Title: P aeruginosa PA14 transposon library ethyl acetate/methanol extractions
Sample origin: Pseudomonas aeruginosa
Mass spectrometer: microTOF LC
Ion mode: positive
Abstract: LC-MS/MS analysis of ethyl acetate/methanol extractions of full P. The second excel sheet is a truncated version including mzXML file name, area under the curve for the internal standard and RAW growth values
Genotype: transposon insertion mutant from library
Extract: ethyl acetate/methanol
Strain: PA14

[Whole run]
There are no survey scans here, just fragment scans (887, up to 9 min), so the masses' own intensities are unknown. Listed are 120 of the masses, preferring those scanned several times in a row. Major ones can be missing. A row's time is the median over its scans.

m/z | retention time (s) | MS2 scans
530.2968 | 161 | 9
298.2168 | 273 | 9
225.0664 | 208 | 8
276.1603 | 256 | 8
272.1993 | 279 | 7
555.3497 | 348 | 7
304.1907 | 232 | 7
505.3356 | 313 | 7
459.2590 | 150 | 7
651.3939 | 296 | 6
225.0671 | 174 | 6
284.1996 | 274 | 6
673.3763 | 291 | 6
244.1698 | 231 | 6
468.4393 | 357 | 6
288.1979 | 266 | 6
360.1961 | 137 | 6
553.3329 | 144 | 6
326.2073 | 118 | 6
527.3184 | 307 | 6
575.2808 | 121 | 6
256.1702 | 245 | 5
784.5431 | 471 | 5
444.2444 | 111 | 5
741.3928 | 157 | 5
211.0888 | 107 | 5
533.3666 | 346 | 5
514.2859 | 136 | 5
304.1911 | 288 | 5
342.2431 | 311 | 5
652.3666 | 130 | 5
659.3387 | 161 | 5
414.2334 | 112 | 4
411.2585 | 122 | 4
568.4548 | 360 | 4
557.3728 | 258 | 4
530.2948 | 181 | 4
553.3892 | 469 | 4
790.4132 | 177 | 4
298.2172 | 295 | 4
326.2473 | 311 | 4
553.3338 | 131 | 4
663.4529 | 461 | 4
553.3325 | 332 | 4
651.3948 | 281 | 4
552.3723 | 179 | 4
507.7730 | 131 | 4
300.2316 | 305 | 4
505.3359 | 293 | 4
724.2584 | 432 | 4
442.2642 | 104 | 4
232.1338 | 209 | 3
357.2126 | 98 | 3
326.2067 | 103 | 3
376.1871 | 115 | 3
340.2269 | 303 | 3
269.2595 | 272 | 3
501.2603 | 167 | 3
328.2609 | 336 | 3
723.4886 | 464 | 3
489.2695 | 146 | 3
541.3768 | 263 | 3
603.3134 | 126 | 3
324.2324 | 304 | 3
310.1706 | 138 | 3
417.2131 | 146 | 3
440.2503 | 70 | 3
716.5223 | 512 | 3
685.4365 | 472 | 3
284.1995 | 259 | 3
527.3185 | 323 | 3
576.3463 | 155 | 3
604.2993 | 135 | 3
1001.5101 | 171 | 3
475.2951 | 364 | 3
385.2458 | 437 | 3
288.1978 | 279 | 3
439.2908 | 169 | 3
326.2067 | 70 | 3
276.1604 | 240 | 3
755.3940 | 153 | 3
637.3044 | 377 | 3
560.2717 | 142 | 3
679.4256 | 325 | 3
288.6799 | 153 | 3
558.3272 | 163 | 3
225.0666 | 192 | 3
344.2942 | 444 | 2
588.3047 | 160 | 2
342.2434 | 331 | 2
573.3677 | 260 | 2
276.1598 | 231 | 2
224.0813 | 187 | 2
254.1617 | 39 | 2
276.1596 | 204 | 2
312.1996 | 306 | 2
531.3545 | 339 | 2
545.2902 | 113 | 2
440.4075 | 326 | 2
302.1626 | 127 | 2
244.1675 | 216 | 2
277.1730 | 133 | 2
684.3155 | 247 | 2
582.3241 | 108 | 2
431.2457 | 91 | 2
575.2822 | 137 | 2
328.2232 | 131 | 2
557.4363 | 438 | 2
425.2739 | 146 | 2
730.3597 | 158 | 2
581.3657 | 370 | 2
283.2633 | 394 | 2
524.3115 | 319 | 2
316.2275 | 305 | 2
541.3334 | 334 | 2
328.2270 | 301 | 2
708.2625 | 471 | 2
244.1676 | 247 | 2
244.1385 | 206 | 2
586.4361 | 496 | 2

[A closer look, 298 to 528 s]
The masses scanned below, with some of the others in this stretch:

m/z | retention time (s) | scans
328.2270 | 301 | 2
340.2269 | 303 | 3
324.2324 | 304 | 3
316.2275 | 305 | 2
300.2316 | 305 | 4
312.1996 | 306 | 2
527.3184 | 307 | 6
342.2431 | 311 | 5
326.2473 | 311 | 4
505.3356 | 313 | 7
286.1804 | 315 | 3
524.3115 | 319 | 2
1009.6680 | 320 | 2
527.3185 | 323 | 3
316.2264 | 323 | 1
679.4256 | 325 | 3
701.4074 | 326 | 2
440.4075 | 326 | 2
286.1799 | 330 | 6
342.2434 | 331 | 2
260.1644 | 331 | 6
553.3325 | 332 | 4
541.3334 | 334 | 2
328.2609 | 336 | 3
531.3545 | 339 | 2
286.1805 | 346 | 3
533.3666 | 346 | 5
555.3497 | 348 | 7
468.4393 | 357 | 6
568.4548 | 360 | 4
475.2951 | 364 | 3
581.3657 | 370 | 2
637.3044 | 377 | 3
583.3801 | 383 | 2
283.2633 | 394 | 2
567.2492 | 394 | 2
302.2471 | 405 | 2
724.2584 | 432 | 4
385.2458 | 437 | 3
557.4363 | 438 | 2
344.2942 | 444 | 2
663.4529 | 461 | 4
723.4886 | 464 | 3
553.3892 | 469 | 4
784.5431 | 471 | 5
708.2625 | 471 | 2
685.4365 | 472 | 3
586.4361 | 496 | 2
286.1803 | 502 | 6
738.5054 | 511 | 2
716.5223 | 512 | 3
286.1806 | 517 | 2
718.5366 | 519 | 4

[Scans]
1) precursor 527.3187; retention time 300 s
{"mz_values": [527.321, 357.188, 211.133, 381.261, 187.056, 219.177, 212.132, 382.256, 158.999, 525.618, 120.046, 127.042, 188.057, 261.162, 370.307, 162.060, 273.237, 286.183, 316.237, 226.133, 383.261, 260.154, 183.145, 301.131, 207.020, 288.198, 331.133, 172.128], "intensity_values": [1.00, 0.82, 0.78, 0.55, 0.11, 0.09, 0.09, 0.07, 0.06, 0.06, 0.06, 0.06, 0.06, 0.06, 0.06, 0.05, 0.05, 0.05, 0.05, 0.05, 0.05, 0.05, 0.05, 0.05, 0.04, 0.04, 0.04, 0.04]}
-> Tentatively Rha-C10-C10, CCCCCCCC(CC(=O)O)OC(=O)CC(CCCCCCC)OC1OC(C)C(O)C(O)C1O or a related isomer (C26H48O9, [M+Na]+). (p = 0.52).
Assigned peaks:
- 301.131 = C14H21O7+
- 331.133 = C13H24NaO8+
- 381.261 = C20H38NaO5+
- 527.321 = C26H48NaO9+ precursor

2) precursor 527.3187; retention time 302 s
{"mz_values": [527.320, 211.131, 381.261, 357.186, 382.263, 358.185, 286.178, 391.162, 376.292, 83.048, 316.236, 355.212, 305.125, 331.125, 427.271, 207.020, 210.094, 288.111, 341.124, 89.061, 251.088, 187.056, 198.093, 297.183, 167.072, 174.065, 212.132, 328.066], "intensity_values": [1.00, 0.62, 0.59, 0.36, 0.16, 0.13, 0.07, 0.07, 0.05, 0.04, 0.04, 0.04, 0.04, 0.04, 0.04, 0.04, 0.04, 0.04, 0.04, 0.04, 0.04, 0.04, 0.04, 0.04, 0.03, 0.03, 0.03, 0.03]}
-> [M+Na]+ of C26H48O9; probably Rha-C10-C10, CCCCCCCC(CC(=O)O)OC(=O)CC(CCCCCCC)OC1OC(C)C(O)C(O)C1O or a near isomer. (p = 0.76). Class: Fatty Acyls.
Assigned peaks:
- 89.061 = C4H9O2+
- 305.125 = C13H21O8+
- 341.124 = C14H22NaO8+
- 381.261 = C20H38NaO5+
- 527.320 = C26H48NaO9+ precursor

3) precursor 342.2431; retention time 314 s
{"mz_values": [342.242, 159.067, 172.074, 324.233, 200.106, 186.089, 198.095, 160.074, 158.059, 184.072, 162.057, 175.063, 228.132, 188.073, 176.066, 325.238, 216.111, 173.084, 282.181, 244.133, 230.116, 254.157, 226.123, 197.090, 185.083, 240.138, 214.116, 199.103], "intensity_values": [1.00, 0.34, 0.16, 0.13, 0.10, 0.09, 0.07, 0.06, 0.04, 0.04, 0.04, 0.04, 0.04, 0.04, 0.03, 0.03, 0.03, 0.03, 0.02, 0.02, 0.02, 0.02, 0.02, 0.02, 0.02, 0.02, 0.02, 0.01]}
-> Ion C22H32NO2+, likely [M+H]+ of C22H31NO2; structure open. (p = 0.95). Class: Quinolines and derivatives.
Assigned peaks:
- 158.059 = C10H8NO+
- 160.074 = C10H10NO+
- 162.057 = C9H8NO2+
- 172.074 = C11H10NO+
- 186.089 = C12H12NO+
- 200.106 = C13H14NO+
- 226.123 = C15H16NO+
- 230.116 = C14H16NO2+
- 240.138 = C16H18NO+
- 244.133 = C15H18NO2+
- 254.157 = C17H20NO+
- 324.233 = C22H30NO+

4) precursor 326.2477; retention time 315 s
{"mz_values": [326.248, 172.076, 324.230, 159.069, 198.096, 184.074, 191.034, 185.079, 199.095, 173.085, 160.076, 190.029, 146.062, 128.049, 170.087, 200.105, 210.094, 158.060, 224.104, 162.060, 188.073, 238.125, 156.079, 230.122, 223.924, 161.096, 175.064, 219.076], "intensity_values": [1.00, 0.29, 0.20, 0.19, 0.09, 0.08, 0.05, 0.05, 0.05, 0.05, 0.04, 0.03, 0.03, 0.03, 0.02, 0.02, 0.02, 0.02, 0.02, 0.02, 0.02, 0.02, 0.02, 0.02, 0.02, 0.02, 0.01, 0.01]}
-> Ion C22H32NO+, likely [M+H]+ of C22H31NO; structure open. (p = 0.94). Class: Quinolines and derivatives.
Assigned peaks:
- 128.049 = C9H6N+
- 146.062 = C9H8NO+
- 156.079 = C11H10N+
- 158.060 = C10H8NO+
- 160.076 = C10H10NO+
- 161.096 = C11H13O+
- 172.076 = C11H10NO+
- 200.105 = C13H14NO+
- 326.248 = C22H32NO+ precursor

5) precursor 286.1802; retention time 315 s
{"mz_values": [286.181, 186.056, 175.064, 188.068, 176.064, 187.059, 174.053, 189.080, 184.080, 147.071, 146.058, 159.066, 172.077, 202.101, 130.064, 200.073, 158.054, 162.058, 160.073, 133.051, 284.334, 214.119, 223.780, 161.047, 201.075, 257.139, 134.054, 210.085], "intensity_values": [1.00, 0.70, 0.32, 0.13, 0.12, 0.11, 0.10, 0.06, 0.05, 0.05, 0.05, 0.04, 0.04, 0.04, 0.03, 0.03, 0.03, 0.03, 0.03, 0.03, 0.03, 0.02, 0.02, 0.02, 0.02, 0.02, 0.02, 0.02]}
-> Ion C18H24NO2+, likely [M+H]+ of C18H23NO2; structure open. (p = 0.92). Class: Quinolines and derivatives.
Assigned peaks:
- 130.064 = C9H8N+
- 172.077 = C11H10NO+
- 174.053 = C10H8NO2+
- 186.056 = C11H8NO2+
- 286.181 = C18H24NO2+ precursor

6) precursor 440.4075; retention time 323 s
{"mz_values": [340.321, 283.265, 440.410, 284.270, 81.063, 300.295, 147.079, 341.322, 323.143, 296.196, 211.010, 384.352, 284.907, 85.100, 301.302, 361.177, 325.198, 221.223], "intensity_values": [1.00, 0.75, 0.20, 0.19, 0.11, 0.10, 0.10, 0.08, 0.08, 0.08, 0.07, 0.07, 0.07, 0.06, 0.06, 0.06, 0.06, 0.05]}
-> Ion C27H54NO3+, likely [M+H]+ of C27H53NO3; structure open. (p = 0.93). Class: Fatty Acyls.
Possible structures for C27H53NO3 [M+H]+ (probability):
- CCCCCCCCCCCCCCCC(=O)OCCN1C(C)(C)CC(O)CC1(C)C (in silico) (0.21)
- none of these (0.79)
Assigned peaks:
- 85.100 = C6H13+
- 147.079 = C10H11O+
- 283.265 = C18H35O2+
- 340.321 = C21H42NO2+
- 384.352 = C23H46NO3+
- 440.410 = C27H54NO3+ precursor

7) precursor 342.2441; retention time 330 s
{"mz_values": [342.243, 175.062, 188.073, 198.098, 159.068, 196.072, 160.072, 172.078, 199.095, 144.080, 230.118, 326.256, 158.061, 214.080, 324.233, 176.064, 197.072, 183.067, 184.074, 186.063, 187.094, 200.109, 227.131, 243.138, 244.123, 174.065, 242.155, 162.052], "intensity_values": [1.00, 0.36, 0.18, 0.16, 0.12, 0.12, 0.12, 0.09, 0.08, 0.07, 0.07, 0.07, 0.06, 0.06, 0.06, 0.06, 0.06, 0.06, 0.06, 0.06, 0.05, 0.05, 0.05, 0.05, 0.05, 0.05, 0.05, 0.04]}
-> Composition C22H32NO2+; not identified further. (p = 0.95).
Assigned peaks:
- 144.080 = C10H10N+
- 158.061 = C10H8NO+
- 172.078 = C11H10NO+
- 188.073 = C11H10NO2+
- 200.109 = C13H14NO+
- 230.118 = C14H16NO2+
- 242.155 = C16H20NO+
- 243.138 = C16H19O2+
- 324.233 = C22H30NO+
- 342.243 = C22H32NO2+ precursor

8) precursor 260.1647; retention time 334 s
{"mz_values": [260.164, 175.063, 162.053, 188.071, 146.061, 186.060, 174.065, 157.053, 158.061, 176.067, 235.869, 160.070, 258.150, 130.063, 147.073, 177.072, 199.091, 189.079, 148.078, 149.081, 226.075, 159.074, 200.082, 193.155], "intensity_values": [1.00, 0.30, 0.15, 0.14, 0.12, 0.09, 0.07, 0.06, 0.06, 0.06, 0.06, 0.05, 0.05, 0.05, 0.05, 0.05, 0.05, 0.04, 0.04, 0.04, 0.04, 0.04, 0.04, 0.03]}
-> Ion C16H22NO2+, likely [M+H]+ of C16H21NO2; structure open. (p = 0.91). Class: Quinolines and derivatives.
Possible structures for C16H21NO2 [M+H]+ (probability):
- 2-heptyl-3-hydroxy-4(1H)-Quinolone, CCCCCCCc1nc2ccccc2c(O)c1O (0.18)
- 4-hexyl-3-methoxy-2H-isoquinolin-1-one, CCCCCCc1c(OC)[nH]c(=O)c2ccccc12 (0.03)
- none of these (0.79)
Assigned peaks:
- 146.061 = C9H8NO+
- 158.061 = C10H8NO+
- 162.053 = C9H8NO2+
- 188.071 = C11H10NO2+
- 260.164 = C16H22NO2+ precursor

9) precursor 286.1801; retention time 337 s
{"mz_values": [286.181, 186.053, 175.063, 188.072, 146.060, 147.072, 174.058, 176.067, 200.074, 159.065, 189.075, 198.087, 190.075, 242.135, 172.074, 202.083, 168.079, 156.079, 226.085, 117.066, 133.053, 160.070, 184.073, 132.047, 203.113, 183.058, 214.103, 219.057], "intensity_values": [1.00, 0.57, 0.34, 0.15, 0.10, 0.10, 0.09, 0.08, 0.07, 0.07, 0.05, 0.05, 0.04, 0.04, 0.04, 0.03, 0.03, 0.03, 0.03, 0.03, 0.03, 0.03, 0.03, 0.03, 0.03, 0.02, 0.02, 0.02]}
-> Ion C18H24NO2+, likely [M+H]+ of C18H23NO2; structure open. (p = 0.92). Class: Quinolines and derivatives.
Assigned peaks:
- 146.060 = C9H8NO+
- 156.079 = C11H10N+
- 168.079 = C12H10N+
- 186.053 = C11H8NO2+
- 188.072 = C11H10NO2+
- 286.181 = C18H24NO2+ precursor

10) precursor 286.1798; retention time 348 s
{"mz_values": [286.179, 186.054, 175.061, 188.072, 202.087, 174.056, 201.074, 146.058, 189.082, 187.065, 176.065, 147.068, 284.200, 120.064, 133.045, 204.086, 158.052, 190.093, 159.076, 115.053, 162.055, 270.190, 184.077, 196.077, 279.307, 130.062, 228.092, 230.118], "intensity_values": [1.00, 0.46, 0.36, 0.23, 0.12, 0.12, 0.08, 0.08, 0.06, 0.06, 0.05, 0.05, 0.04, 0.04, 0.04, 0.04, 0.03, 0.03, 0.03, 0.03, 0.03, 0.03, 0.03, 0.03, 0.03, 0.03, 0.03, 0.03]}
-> Ion C18H24NO2+, likely [M+H]+ of C18H23NO2; structure open. (p = 0.91). Class: Quinolines and derivatives.
Assigned peaks:
- 115.053 = C9H7+
- 162.055 = C9H8NO2+
- 174.056 = C10H8NO2+
- 184.077 = C12H10NO+
- 186.054 = C11H8NO2+
- 188.072 = C11H10NO2+
- 202.087 = C12H12NO2+
- 230.118 = C14H16NO2+
- 286.179 = C18H24NO2+ precursor

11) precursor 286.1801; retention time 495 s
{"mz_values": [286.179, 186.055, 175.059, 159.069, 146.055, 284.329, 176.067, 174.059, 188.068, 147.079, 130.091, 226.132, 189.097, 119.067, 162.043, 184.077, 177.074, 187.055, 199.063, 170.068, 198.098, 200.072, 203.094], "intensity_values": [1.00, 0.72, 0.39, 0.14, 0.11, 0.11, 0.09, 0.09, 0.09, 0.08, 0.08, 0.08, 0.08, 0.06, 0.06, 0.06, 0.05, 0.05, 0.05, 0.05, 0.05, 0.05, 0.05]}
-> Composition C18H24NO2+; not identified further. This scan alone may not settle the call.

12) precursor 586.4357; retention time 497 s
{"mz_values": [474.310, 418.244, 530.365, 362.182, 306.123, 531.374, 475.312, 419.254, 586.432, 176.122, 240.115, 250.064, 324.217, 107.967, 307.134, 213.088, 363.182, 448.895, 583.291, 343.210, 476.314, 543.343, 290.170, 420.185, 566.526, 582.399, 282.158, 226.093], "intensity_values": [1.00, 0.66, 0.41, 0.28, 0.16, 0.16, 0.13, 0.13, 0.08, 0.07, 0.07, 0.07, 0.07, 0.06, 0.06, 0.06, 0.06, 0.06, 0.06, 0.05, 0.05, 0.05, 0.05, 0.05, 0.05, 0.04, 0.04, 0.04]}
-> Ion formula probably C36H61NO3P+. This scan alone may not settle the call. Much of the strong signal is not assigned to this ion.

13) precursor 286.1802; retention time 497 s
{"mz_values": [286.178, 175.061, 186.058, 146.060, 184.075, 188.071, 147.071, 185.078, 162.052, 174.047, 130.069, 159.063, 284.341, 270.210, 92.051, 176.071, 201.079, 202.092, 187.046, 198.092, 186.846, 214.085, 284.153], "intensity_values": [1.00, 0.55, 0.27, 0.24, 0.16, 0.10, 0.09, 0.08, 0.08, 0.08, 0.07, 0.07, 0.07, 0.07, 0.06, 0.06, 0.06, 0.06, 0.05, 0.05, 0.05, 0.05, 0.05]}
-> Ion C18H24NO2+, likely [M+H]+ of C18H23NO2; structure open. (p = 0.78).
Possible structures for C18H23NO2 [M+H]+ (probability):
- 1-hydroxy-2-(non-1-en-1-yl)quinolin-4-one, CCCCCCCC=Cc1cc(=O)c2ccccc2n1O (0.16)
- 1-hydroxy-2-[(E)-non-2-enyl]quinolin-4-one, CCCCCCC=CCc1cc(=O)c2ccccc2n1O (0.06)
- none of these (0.78)
Assigned peaks:
- 92.051 = C6H6N+
- 146.060 = C9H8NO+
- 176.071 = C10H10NO2+
- 184.075 = C12H10NO+
- 188.071 = C11H10NO2+
- 198.092 = C13H12NO+
- 214.085 = C13H12NO2+
- 286.178 = C18H24NO2+ precursor

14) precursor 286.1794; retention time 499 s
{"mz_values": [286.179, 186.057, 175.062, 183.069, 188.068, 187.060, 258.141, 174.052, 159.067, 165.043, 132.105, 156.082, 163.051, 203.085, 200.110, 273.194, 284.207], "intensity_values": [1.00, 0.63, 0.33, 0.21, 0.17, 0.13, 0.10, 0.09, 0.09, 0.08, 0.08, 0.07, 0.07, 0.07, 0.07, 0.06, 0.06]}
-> Ion formula probably C18H24NO2+. This scan alone may not settle the call.

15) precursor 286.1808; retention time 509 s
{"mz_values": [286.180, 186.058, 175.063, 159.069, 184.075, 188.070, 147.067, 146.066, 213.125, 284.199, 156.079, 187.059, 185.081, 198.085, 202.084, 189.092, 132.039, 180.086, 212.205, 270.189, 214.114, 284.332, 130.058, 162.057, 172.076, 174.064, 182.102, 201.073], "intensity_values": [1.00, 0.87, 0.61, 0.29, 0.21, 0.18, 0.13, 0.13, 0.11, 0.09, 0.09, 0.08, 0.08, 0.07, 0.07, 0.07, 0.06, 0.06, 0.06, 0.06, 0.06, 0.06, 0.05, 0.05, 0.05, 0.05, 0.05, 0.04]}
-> Ion C18H24NO2+, likely [M+H]+ of C18H23NO2; structure open. (p = 0.82).
Possible structures for C18H23NO2 [M+H]+ (probability):
- 1-hydroxy-2-(non-1-en-1-yl)quinolin-4-one, CCCCCCCC=Cc1cc(=O)c2ccccc2n1O (0.38)
- none of these (0.62)
Assigned peaks:
- 172.076 = C11H10NO+
- 184.075 = C12H10NO+
- 188.070 = C11H10NO2+
- 189.092 = C12H13O2+
- 202.084 = C12H12NO2+
- 213.125 = C15H17O+
- 286.180 = C18H24NO2+ precursor

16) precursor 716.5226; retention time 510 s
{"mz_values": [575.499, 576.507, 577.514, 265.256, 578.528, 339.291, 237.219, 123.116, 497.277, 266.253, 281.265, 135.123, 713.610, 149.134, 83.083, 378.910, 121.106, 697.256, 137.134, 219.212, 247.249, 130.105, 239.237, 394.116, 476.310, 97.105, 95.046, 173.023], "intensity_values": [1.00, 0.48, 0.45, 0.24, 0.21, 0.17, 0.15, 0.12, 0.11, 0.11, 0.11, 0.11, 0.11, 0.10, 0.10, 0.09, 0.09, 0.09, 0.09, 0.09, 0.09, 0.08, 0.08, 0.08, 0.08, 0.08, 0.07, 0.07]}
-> Probably PE 34:2, C39H74NO8P, as [M+H]+. (p = 0.75).
Assigned peaks:
- 123.116 = C9H15+
- 137.134 = C10H17+
- 149.134 = C11H17+
- 219.212 = C16H27+
- 237.219 = C16H29O+
- 239.237 = C16H31O+
- 339.291 = C21H39O3+
- 476.310 = C24H47NO6P+
- 576.507 = C33H71NO4P+

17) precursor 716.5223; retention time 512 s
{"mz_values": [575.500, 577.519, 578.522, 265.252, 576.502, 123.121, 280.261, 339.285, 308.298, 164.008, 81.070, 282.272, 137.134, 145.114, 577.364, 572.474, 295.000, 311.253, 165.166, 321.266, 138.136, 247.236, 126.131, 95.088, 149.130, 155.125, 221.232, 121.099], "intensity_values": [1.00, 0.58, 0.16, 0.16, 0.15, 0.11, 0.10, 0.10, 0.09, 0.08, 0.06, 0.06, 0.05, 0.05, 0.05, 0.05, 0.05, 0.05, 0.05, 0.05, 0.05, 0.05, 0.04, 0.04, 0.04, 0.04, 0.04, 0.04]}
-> Ion C39H75NO8P+, likely [M+H]+ of C39H74NO8P; structure open. (p = 0.88). Class: Glycerophospholipids.
Assigned peaks:
- 81.070 = C6H9+
- 137.134 = C10H17+
- 265.252 = C18H33O+
- 280.261 = C18H34NO+
- 308.298 = C20H38NO+
- 321.266 = C17H37O5+
- 575.500 = C37H67O4+
- 577.519 = C37H69O4+

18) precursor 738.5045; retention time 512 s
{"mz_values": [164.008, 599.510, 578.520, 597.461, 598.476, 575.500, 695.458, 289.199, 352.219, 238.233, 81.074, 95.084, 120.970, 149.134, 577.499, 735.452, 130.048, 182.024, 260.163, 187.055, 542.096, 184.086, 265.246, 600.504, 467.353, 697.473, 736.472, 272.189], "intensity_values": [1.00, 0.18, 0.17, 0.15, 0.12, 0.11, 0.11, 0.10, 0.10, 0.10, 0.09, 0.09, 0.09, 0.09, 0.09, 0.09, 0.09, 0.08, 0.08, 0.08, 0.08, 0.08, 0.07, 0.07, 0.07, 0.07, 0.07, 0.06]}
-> Appears at about the same time as scan 16, and the two masses fit one molecule, C39H74NO8P, as [M+H]+ there and [M+Na]+ here. A weak lead: PE 34:2, C39H74NO8P, [M+Na]+. (p = 0.69).
Assigned peaks:
- 120.970 = C2H2O4P+
- 130.048 = C3H9NNaO3+
- 149.134 = C11H17+
- 164.008 = C2H8NNaO4P+
- 289.199 = C15H29O5+
- 695.458 = C37H69NaO8P+

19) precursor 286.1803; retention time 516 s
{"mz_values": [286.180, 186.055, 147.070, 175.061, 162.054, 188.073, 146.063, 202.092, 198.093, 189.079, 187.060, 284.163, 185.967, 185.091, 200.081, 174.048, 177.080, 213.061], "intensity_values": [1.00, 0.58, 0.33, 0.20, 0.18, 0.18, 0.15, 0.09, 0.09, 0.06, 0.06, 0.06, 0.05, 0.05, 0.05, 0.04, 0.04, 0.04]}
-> Ion formula probably C18H24NO2+. This scan alone may not settle the call. (p = 0.52).
Possible structures for C18H23NO2 [M+H]+ (probability):
- 1-hydroxy-2-(non-1-en-1-yl)quinolin-4-one, CCCCCCCC=Cc1cc(=O)c2ccccc2n1O (0.14)
- CCCCCCCC=Cc1[nH]c2ccccc2c(=O)c1O (in silico) (0.05)
- none of these (0.81)
Assigned peaks:
- 162.054 = C9H8NO2+
- 186.055 = C11H8NO2+
- 198.093 = C13H12NO+
- 286.180 = C18H24NO2+ precursor

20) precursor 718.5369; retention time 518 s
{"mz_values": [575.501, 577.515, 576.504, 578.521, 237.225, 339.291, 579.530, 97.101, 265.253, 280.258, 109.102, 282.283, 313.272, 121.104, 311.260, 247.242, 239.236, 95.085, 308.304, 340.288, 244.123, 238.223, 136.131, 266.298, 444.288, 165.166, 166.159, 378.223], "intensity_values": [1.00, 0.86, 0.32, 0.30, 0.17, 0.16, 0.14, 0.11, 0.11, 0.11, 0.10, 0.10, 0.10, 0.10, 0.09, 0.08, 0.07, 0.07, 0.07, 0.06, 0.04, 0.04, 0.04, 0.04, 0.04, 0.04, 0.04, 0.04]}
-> Ion formula probably C39H77NO8P+. This scan alone may not settle the call. (p = 0.89).
Possible structures for C39H76NO8P [M+H]+ (probability):
- CCCCCCC=CCCCCCCCCCC(=O)OCC(O)COP(=O)(O)OCCNC(=O)CCCCCCCCCCCCCCC (0.04)
- CCCCCCCCCCCC=CCCCCC(=O)OCC(O)COP(=O)(O)OCCNC(=O)CCCCCCCCCCCCCCC (0.03)
- CCCCCCCCC=CCCCCCCCC(=O)OCC(O)COP(=O)(O)OCCNC(=O)CCCCCCCCCCCCCCC (0.03)
- CCCCCC=CCCCCCCCC(=O)NCCOP(=O)(O)OCC(O)COC(=O)CCCCCCCCCCCCCCCCCC (0.03)
- none of these (0.87)
Assigned peaks:
- 95.085 = C7H11+
- 97.101 = C7H13+
- 109.102 = C8H13+
- 239.236 = C16H31O+
- 247.242 = C18H31+
- 265.253 = C18H33O+
- 311.260 = C19H35O3+
- 313.272 = C19H37O3+
- 339.291 = C21H39O3+
- 577.515 = C37H69O4+

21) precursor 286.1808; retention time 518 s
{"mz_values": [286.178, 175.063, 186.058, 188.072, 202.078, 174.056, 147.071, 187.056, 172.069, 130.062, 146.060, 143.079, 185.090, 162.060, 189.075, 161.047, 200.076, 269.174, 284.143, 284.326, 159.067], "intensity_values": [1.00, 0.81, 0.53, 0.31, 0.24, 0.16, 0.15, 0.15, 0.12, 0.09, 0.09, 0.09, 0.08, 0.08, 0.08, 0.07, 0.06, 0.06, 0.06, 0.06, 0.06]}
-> Ion formula probably C18H24NO2+. This scan alone may not settle the call.

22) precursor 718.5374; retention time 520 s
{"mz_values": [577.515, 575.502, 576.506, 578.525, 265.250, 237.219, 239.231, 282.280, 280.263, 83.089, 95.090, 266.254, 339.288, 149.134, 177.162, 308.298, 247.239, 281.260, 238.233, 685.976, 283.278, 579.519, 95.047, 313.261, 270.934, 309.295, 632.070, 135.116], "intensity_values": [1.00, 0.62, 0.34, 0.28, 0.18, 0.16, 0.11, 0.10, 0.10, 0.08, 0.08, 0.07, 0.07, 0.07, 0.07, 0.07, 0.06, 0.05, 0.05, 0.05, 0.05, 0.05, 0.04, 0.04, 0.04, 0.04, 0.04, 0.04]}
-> A weak lead: PE 34:1, C39H76NO8P, [M+H]+. This scan alone may not settle the call. (p = 0.54).
Assigned peaks:
- 149.134 = C11H17+
- 177.162 = C13H21+
- 237.219 = C16H29O+
- 247.239 = C18H31+
- 265.250 = C18H33O+
- 280.263 = C18H34NO+
- 282.280 = C18H36NO+
- 308.298 = C20H38NO+
- 339.288 = C21H39O3+
- 576.506 = C33H71NO4P+
- 577.515 = C37H69O4+
- 578.525 = C33H73NO4P+

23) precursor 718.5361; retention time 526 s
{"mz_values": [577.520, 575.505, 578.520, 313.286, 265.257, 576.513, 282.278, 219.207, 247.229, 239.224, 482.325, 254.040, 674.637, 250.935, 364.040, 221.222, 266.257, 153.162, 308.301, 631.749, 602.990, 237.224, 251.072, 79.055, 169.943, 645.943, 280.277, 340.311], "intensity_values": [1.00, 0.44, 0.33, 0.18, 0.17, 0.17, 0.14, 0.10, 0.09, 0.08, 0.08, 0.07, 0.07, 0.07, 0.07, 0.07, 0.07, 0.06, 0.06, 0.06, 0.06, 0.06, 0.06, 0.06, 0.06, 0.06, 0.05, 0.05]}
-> Probably PE 34:1, C39H76NO8P, as [M+H]+. (p = 0.75).
Assigned peaks:
- 79.055 = C6H7+
- 153.162 = C11H21+
- 237.224 = C16H29O+
- 254.040 = C7H13NO7P+
- 282.278 = C18H36NO+
- 313.286 = C23H37+
- 482.325 = C23H49NO7P+
- 575.505 = C37H67O4+
- 577.520 = C37H69O4+

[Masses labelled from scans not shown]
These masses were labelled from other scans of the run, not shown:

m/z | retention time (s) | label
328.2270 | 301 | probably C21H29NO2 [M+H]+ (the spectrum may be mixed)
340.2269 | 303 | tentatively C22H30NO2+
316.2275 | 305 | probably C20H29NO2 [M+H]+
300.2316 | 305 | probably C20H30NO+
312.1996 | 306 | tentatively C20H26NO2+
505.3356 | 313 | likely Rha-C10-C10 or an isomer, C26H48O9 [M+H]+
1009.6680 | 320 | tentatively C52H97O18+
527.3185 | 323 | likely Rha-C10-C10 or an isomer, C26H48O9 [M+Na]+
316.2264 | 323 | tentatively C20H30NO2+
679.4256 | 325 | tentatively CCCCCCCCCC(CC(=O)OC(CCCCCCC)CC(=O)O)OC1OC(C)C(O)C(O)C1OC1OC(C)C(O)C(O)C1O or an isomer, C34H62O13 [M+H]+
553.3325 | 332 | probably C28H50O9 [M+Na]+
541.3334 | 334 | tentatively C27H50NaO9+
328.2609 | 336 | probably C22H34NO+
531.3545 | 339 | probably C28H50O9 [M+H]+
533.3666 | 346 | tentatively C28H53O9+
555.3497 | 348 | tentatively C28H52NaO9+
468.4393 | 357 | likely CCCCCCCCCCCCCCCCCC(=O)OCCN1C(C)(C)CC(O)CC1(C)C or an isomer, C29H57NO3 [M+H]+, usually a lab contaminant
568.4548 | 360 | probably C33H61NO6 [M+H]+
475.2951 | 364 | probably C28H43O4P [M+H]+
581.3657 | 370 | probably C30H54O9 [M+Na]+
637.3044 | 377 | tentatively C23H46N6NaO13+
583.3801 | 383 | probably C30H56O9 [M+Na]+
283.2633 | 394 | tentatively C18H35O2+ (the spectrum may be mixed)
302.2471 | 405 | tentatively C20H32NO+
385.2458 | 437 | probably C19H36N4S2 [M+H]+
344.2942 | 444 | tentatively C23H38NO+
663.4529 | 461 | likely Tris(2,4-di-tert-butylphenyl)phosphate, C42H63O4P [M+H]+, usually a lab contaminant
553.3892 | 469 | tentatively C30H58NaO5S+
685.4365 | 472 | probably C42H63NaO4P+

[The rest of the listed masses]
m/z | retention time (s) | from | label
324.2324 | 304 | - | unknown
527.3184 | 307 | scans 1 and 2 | likely Rha-C10-C10 or an isomer, C26H48O9 [M+Na]+
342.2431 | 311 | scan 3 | probably C22H31NO2 [M+H]+
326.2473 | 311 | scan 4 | probably C22H31NO [M+H]+
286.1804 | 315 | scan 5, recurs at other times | probably C18H23NO2 [M+H]+ (perhaps background, or a peak's tail)
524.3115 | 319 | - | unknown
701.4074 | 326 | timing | probably [M+Na]+ of the molecule that gives 679.4256 (C34H62O13)
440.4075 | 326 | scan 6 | probably C27H53NO3 [M+H]+
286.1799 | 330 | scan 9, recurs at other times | probably C18H23NO2 [M+H]+ (perhaps background, or a peak's tail)
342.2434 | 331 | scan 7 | C22H32NO2+
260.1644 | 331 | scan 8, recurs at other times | probably C16H21NO2 [M+H]+ (perhaps background, or a peak's tail)
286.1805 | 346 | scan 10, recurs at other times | probably C18H23NO2 [M+H]+ (perhaps background, or a peak's tail)
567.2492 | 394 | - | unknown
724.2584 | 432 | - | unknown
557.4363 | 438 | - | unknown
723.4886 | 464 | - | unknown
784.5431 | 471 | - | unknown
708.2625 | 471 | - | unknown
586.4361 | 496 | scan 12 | tentatively C36H61NO3P+ (the spectrum may be mixed)
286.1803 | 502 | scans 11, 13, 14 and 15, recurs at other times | probably C18H23NO2 [M+H]+ (perhaps background, or a peak's tail)
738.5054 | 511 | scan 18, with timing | probably [M+Na]+ of the molecule that gives 716.5223 (likely PE 34:2)
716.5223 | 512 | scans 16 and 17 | likely PE 34:2, C39H74NO8P [M+H]+
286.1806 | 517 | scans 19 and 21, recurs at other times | tentatively C18H24NO2+ (perhaps background, or a peak's tail)
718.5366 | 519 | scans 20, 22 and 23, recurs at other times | likely PE 34:1, C39H76NO8P [M+H]+ (perhaps background, or a peak's tail)

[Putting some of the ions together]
- At 325 s, 2 masses probably come from one molecule, tentatively CCCCCCCCCC(CC(=O)OC(CCCCCCC)CC(=O)O)OC1OC(C)C(O)C(O)C1OC1OC(C)C(O)C(O)C1O or an isomer (C34H62O13): 679.4256 [M+H]+ and 701.4074 [M+Na]+.
- At 512 s, 2 masses probably come from one molecule, likely PE 34:2 (C39H74NO8P): 716.5223 [M+H]+ and 738.5054 [M+Na]+.